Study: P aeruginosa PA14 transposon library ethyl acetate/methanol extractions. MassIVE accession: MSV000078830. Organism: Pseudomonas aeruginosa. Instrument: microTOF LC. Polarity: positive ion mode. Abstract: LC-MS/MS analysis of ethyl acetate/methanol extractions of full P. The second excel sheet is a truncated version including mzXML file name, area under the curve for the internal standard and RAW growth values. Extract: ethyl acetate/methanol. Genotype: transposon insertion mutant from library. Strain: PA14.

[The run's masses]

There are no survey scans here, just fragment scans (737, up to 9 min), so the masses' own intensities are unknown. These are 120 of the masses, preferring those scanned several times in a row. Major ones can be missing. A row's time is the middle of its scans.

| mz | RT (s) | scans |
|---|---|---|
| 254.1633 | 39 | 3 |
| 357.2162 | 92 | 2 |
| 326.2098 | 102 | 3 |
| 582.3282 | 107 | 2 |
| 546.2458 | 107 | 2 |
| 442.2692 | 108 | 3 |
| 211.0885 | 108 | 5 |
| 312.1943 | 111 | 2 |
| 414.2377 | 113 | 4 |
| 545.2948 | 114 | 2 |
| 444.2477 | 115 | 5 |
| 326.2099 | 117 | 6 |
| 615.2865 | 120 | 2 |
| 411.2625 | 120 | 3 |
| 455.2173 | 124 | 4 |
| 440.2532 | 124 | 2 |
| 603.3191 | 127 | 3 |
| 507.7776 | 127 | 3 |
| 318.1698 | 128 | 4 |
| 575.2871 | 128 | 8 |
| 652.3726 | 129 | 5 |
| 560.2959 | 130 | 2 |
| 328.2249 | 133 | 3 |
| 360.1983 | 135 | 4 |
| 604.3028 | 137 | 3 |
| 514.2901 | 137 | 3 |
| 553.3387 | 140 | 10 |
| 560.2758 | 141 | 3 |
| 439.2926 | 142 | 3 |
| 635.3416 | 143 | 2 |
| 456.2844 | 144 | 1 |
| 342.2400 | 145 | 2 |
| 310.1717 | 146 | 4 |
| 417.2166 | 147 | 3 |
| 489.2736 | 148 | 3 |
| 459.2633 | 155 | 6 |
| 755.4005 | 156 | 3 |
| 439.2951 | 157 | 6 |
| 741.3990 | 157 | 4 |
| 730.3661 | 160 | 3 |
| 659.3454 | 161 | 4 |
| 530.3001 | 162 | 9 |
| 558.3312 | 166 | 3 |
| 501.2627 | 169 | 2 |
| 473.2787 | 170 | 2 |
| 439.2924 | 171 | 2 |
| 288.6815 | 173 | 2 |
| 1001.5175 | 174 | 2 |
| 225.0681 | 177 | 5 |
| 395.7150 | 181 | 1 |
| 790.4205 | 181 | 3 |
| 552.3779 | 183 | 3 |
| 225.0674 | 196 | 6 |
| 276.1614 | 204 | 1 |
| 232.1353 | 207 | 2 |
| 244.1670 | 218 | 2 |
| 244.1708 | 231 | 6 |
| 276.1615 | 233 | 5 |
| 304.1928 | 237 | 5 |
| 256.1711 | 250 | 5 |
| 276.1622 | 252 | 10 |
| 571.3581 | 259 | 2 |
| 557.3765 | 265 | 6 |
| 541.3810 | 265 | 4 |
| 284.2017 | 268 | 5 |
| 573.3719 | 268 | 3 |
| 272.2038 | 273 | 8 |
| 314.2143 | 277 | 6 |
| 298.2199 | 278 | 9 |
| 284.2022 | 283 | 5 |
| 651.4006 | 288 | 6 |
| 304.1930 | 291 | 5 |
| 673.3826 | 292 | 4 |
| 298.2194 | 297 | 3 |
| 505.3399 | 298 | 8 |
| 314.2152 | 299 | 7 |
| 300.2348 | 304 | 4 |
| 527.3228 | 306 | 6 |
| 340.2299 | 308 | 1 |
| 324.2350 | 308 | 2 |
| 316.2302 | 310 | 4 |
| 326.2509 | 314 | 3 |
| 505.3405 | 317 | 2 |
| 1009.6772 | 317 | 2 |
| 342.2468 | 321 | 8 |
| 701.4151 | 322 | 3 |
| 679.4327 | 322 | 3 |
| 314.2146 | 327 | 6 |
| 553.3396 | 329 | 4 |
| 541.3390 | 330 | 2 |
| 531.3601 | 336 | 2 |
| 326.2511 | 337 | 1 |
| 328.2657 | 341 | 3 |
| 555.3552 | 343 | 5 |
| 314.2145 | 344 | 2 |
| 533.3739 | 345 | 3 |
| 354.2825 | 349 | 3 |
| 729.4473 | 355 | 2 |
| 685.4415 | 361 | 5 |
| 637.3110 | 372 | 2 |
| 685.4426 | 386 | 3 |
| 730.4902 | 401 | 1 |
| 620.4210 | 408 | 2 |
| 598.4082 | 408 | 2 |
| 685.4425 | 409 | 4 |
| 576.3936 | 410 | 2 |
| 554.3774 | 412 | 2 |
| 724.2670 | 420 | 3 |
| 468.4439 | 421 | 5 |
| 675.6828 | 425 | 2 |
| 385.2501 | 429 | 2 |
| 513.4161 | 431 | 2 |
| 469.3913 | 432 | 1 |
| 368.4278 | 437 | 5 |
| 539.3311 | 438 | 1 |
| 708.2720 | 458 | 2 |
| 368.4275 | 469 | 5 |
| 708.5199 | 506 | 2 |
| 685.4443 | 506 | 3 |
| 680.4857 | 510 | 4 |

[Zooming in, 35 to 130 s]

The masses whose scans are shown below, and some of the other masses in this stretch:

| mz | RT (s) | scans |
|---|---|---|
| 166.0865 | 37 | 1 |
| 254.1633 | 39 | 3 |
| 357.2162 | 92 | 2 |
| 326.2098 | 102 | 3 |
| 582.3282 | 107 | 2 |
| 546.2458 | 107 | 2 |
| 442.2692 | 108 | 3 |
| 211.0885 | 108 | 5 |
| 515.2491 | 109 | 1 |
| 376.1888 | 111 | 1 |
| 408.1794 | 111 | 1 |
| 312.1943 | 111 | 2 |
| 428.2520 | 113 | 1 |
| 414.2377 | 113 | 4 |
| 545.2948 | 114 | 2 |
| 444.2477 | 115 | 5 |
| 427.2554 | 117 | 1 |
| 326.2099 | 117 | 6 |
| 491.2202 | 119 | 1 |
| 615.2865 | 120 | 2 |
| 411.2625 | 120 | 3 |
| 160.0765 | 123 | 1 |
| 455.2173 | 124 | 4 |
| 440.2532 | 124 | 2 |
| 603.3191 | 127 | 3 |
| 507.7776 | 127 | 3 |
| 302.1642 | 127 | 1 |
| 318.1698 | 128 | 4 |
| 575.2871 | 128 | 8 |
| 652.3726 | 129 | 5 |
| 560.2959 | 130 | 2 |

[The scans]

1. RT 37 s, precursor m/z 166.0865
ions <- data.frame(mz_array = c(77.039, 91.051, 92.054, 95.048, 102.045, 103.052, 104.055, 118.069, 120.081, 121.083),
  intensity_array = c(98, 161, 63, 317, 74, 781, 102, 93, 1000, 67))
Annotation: Likely Phenylalanine, NC(Cc1ccccc1)C(=O)O (C9H11NO2, [M+H]+). A better scan would help confirm this.
Candidates for C9H11NO2 [M+H]+, with the chance of each:
- Phenylalanine, NC(Cc1ccccc1)C(=O)O: 0.74
- not listed: 0.26
Peak assignments:
- 120.081: C8H10N+ phenylalanine immonium
- 95.048: C6H7O+
- 77.039: C6H5+ phenyl

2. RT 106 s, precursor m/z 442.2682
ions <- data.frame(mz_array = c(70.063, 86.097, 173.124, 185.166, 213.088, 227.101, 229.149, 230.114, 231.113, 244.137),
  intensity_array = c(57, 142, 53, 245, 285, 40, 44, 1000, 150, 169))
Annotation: Likely formula C20H35N5O6 ([M+H]+, ion C20H36N5O6+).
Candidates for C20H35N5O6 [M+H]+, with the chance of each:
- CCC(C)C(N)C(=O)NC(C(=O)N1CCCC1C(=O)NC(CC(N)=O)C(=O)O)C(C)C (in silico): 0.06
- CC(C)CC(N)C(=O)NC(C(=O)N1CCCC1C(=O)NC(CC(N)=O)C(=O)O)C(C)C (in silico): 0.04
- not listed: 0.90
Peak assignments:
- 231.113: C13H15N2O2+
- 230.114: C9H16N3O4+
- 185.166: C10H21N2O+
- 86.097: C5H12N+

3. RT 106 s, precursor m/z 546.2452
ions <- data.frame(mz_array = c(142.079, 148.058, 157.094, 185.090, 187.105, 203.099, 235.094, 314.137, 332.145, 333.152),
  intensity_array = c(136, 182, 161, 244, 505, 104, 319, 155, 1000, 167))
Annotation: Likely formula C22H35N5O11 ([M+H]+, ion C22H36N5O11+). Likely class: Polypeptides. A better scan would help confirm this.
Candidates for C22H35N5O11 [M+H]+, with the chance of each:
- CC(C)C(NC(=O)C(N)CC(=O)O)C(=O)N1CCCC1C(=O)NC(CO)C(=O)NC(CCC(=O)O)C(=O)O (in silico): 0.19
- not listed: 0.81
Peak assignments:
- 314.137: C13H20N3O6+

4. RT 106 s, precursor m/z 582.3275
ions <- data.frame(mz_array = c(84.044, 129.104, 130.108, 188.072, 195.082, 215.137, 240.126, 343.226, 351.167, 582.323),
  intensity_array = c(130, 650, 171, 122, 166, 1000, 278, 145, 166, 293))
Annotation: Likely formula C26H43N7O8 ([M+H]+, ion C26H44N7O8+). Likely class: Polypeptides. A better scan would help confirm this.
Candidates for C26H43N7O8 [M+H]+, with the chance of each:
- CC(C)C(NC(=O)C1CCCN1C(=O)C(CCCCN)NC(=O)C(CCC(N)=O)NC(=O)C1CCC(=O)N1)C(=O)O (in silico): 0.15
- not listed: 0.85
Peak assignments:
- 582.323: C26H44N7O8+ precursor
- 351.167: C16H23N4O5+
- 188.072: C11H10NO2+
- 129.104: C6H13N2O+
- 84.044: C4H6NO+

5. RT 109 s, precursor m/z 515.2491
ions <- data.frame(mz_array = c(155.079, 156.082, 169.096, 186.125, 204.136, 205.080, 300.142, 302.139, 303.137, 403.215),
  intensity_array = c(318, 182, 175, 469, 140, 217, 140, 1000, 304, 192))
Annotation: Likely formula C21H34N6O9 ([M+H]+, ion C21H35N6O9+). Likely class: Carboxylic acids and derivatives. A better scan would help confirm this.
Candidates for C21H34N6O9 [M+H]+, with the chance of each:
- CC(C)C(NC(=O)C(N)CC(N)=O)C(=O)N1CCCC1C(=O)NCC(=O)NC(CCC(=O)O)C(=O)O (in silico): 0.17
- not listed: 0.83
Peak assignments:
- 302.139: C17H20NO4+
- 169.096: C8H13N2O2+
- 156.082: C11H10N+

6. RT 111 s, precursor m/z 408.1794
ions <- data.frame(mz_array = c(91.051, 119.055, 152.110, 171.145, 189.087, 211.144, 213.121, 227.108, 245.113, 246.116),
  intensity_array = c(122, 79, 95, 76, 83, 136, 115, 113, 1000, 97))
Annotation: Tentative composition C19H26N3O7+.
Candidates for C19H25N3O7 [M+H]+, with the chance of each:
- Tyr-Pro-Glu, NC(Cc1ccc(O)cc1)C(=O)N1CCCC1C(=O)NC(CCC(=O)O)C(=O)O: 0.32
- not listed: 0.68
Peak assignments:
- 245.113: C10H17N2O5+
- 227.108: C15H15O2+
- 213.121: C10H17N2O3+
- 211.144: C11H19N2O2+
- 189.087: C7H13N2O4+
- 91.051: C2H7N2O2+

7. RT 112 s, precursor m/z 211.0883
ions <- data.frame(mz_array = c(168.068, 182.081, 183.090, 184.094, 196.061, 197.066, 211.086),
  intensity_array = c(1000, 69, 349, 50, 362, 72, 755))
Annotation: Likely Pyocyanin, C[n+]1c2ccccc2nc2c([O-])cccc21 (C13H10N2O, [M+H]+). Likely class: Diazanaphthalenes.
Candidates for C13H10N2O [M+H]+, with the chance of each:
- Pyocyanin, C[n+]1c2ccccc2nc2c([O-])cccc21: 0.89
- not listed: 0.11
Peak assignments:
- 211.086: C13H11N2O+ precursor
- 183.090: C12H11N2+

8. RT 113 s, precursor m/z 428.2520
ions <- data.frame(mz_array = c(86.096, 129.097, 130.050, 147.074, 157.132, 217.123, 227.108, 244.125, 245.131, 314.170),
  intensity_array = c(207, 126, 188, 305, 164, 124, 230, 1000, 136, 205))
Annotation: Likely formula C19H33N5O6 ([M+H]+, ion C19H34N5O6+). Likely class: Polypeptides. A better scan would help confirm this.
Candidates for C19H33N5O6 [M+H]+, with the chance of each:
- CCC(C)C(NC(=O)C(C)N)C(=O)N1CCCC1C(=O)NC(CCC(N)=O)C(=O)O (in silico): 0.12
- CC(C)CC(NC(=O)C(C)N)C(=O)N1CCCC1C(=O)NC(CCC(N)=O)C(=O)O (in silico): 0.08
- not listed: 0.80
Peak assignments:
- 314.170: C14H24N3O5+
- 244.125: C5H18N5O6+
- 227.108: C15H15O2+
- 217.123: C14H17O2+
- 130.050: C5H8NO3+
- 86.096: C5H12N+

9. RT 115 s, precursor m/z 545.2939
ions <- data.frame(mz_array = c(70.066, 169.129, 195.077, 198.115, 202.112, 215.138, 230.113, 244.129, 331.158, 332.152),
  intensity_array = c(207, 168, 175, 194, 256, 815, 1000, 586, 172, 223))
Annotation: Likely formula C23H40N6O9 ([M+H]+, ion C23H41N6O9+). A better scan would help confirm this.
Peak assignments:
- 244.129: C10H18N3O4+
- 230.113: C9H16N3O4+
- 215.138: C10H19N2O3+
- 195.077: C9H11N2O3+
- 70.066: C4H8N+

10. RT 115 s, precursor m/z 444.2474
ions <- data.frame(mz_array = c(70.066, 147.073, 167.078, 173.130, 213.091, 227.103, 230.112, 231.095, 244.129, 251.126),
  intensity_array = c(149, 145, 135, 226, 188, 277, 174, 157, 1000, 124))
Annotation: Likely formula C19H33N5O7 ([M+H]+, ion C19H34N5O7+). A better scan would help confirm this.
Candidates for C19H33N5O7 [M+H]+, with the chance of each:
- CC(C)C(NC(=O)C1CCCN1C(=O)C(NC(=O)C(N)CCC(N)=O)C(C)O)C(=O)O (in silico): 0.11
- not listed: 0.89
Peak assignments:
- 244.129: C10H18N3O4+
- 227.103: C10H15N2O4+
- 213.091: C14H13O2+
- 173.130: C8H17N2O2+
- 70.066: C4H8N+

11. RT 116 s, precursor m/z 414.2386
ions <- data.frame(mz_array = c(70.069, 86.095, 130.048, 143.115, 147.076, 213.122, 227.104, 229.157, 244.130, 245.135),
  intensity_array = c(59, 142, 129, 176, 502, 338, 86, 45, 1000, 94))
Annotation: Tentative composition C18H32N5O6+. A better scan would help confirm this.
Peak assignments:
- 244.130: C10H18N3O4+
- 147.076: C5H11N2O3+
- 86.095: C5H12N+

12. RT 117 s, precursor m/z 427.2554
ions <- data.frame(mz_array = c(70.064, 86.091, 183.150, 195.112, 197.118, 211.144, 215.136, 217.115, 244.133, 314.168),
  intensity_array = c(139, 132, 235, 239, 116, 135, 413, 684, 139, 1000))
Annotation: Likely formula C20H34N4O6 ([M+H]+, ion C20H35N4O6+). Likely class: Polypeptides. A better scan would help confirm this.
Candidates for C20H34N4O6 [M+H]+, with the chance of each:
- CCC(C)C(N)C(=O)N1CCCC1C(=O)N1CCCC1C(=O)NC(C(=O)O)C(C)O (in silico): 0.10
- CC(C)CC(N)C(=O)N1CCCC1C(=O)N1CCCC1C(=O)NC(C(=O)O)C(C)O (in silico): 0.05
- not listed: 0.85
Peak assignments:
- 314.168: C14H24N3O5+
- 211.144: C11H19N2O2+
- 197.118: C11H17O3+
- 195.112: C10H15N2O2+
- 183.150: C10H19N2O+
- 70.064: C4H8N+

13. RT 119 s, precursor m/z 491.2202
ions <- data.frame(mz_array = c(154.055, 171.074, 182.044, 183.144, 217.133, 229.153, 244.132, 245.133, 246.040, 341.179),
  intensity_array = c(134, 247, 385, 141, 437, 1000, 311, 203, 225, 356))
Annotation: Likely formula C20H34N4O8S ([M+H]+, ion C20H35N4O8S+). Likely class: Polypeptides. A better scan would help confirm this.
Peak assignments:
- 229.153: C11H21N2O3+
- 217.133: C13H17N2O+
- 182.044: C8H8NO4+
- 154.055: C4H12NO3S+

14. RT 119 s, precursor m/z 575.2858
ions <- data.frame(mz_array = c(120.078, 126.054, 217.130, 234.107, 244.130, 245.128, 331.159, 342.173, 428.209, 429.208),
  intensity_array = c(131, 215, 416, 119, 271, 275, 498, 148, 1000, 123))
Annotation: [M+H]+ of C27H38N6O8; probably NC(=O)CCC(NC(=O)C1CCCN1C(=O)C1CCCN1C(=O)C(N)Cc1ccccc1)C(=O)NC(CO)C(=O)O or a near isomer. Likely class: Polypeptides. A better scan would help confirm this.
Peak assignments:
- 342.173: C20H24NO4+
- 245.128: C14H17N2O2+
- 244.130: C10H18N3O4+
- 234.107: C8H16N3O5+
- 217.130: C8H17N4O3+
- 126.054: C6H8NO2+

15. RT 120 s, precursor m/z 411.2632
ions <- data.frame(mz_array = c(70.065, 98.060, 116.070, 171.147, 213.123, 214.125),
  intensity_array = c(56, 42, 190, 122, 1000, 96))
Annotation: [M+H]+ of C20H34N4O5; probably CC(C)C(N)C(=O)NC(C(=O)N1CCCC1C(=O)N1CCCC1C(=O)O)C(C)C or a near isomer. Likely class: Polypeptides.
Peak assignments:
- 213.123: C10H17N2O3+
- 116.070: C5H10NO2+
- 98.060: C5H8NO+
- 70.065: C4H8N+

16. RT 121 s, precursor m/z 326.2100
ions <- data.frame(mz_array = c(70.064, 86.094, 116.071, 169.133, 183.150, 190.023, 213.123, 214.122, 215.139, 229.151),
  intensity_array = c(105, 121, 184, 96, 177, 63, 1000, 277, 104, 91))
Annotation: Tentative composition C16H28N3O4+.
Candidates for C16H27N3O4 [M+H]+, with the chance of each:
- Ile-Pro-Pro, CCC(C)C(N)C(=O)N1CCCC1C(=O)N1CCCC1C(=O)O: 0.37
- Leu-Pro-Pro, CC(C)CC(N)C(=O)N1CCCC1C(=O)N1CCCC1C(=O)O: 0.15
- not listed: 0.48
Peak assignments:
- 215.139: C10H19N2O3+
- 214.122: C14H16NO+
- 213.123: C10H17N2O3+
- 183.150: C10H19N2O+
- 169.133: C9H17N2O+
- 116.071: C5H10NO2+
- 70.064: C4H8N+

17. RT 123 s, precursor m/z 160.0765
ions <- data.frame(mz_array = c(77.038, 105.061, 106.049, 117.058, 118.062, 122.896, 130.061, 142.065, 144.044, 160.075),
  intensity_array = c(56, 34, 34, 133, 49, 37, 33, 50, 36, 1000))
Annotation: Likely formula C10H9NO ([M+H]+, ion C10H10NO+).
Candidates for C10H9NO [M+H]+, with the chance of each:
- quinolin-4-ylmethanol, OCc1ccnc2ccccc12: 0.22
- Hydroxymethylquinoline, Cc1cc(O)c2ccccc2n1: 0.16
- 2-methyl-2H-quinolin-3-one, CC1N=c2ccccc2=CC1=O: 0.04
- not listed: 0.58
Peak assignments:
- 160.075: C10H10NO+ precursor
- 144.044: C9H6NO+
- 142.065: C10H8N+
- 77.038: C6H5+

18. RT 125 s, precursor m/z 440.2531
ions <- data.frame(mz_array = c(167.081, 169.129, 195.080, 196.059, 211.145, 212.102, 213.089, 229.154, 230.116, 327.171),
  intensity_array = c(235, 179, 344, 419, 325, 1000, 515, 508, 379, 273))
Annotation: Likely formula C20H33N5O6 ([M+H]+, ion C20H34N5O6+). A better scan would help confirm this.
Candidates for C20H33N5O6 [M+H]+, with the chance of each:
- CCC(C)C(N)C(=O)N1CCCC1C(=O)NC(CC(N)=O)C(=O)N1CCCC1C(=O)O (in silico): 0.05
- CC(C)CC(N)C(=O)N1CCCC1C(=O)NC(CC(N)=O)C(=O)N1CCCC1C(=O)O (in silico): 0.05
- not listed: 0.90
Peak assignments:
- 327.171: C19H23N2O3+
- 229.154: C11H21N2O3+
- 212.102: C9H14N3O3+
- 211.145: C11H19N2O2+
- 195.080: C14H11O+
- 167.081: C8H11N2O2+

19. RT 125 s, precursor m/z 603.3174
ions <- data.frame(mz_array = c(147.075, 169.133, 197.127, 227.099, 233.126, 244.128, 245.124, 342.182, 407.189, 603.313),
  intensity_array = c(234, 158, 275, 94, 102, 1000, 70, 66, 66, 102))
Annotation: [M+H]+ of C29H42N6O8; probably CC(C)C(N)C(=O)N1CCCC1C(=O)NC(Cc1ccc(O)cc1)C(=O)N1CCCC1C(=O)NC(CCC(N)=O)C(=O)O or a near isomer. Likely class: Polypeptides.
Peak assignments:
- 603.313: C29H43N6O8+ precursor
- 342.182: C19H24N3O3+
- 245.124: C9H17N4O4+
- 244.128: C10H18N3O4+
- 233.126: C8H17N4O4+
- 227.099: C5H15N4O6+
- 169.133: C9H17N2O+

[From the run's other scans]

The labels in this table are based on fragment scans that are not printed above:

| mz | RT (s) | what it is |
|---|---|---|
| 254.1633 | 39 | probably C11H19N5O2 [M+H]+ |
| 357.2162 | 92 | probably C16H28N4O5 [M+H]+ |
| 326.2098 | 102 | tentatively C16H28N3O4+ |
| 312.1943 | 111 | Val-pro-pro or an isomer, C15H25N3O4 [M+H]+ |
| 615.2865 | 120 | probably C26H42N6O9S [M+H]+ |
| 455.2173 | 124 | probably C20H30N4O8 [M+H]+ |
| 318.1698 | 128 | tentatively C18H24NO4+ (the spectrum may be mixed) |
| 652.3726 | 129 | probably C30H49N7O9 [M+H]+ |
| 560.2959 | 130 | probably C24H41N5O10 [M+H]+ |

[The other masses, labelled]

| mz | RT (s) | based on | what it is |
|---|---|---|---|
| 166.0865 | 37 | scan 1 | likely Phenylalanine, C9H11NO2 [M+H]+ |
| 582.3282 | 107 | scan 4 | probably C26H43N7O8 [M+H]+ |
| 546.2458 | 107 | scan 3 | probably C22H35N5O11 [M+H]+ |
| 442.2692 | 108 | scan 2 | probably C20H35N5O6 [M+H]+ |
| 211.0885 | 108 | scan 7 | likely Pyocyanin, C13H10N2O [M+H]+ |
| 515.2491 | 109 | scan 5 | probably C21H34N6O9 [M+H]+ |
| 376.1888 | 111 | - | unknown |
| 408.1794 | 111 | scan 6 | tentatively C19H26N3O7+ |
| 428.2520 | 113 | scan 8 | probably C19H33N5O6 [M+H]+ |
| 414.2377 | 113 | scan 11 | tentatively C18H32N5O6+ |
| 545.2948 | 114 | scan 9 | probably C23H40N6O9 [M+H]+ |
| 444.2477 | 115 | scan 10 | probably C19H33N5O7 [M+H]+ |
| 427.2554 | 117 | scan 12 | probably C20H34N4O6 [M+H]+ |
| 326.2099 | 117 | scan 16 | tentatively C16H28N3O4+ |
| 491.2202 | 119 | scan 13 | probably C20H34N4O8S [M+H]+ |
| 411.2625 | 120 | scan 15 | likely CC(C)C(N)C(=O)NC(C(=O)N1CCCC1C(=O)N1CCCC1C(=O)O)C(C)C or an isomer, C20H34N4O5 [M+H]+ |
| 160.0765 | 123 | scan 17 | probably C10H9NO [M+H]+ |
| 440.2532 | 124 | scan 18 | probably C20H33N5O6 [M+H]+ |
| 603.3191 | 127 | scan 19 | likely CC(C)C(N)C(=O)N1CCCC1C(=O)NC(Cc1ccc(O)cc1)C(=O)N1CCCC1C(=O)NC(CCC(N)=O)C(=O)O or an isomer, C29H42N6O8 [M+H]+ |
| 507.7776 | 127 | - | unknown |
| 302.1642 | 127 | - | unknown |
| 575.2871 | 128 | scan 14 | likely NC(=O)CCC(NC(=O)C1CCCN1C(=O)C1CCCN1C(=O)C(N)Cc1ccccc1)C(=O)NC(CO)C(=O)O or an isomer, C27H38N6O8 [M+H]+ |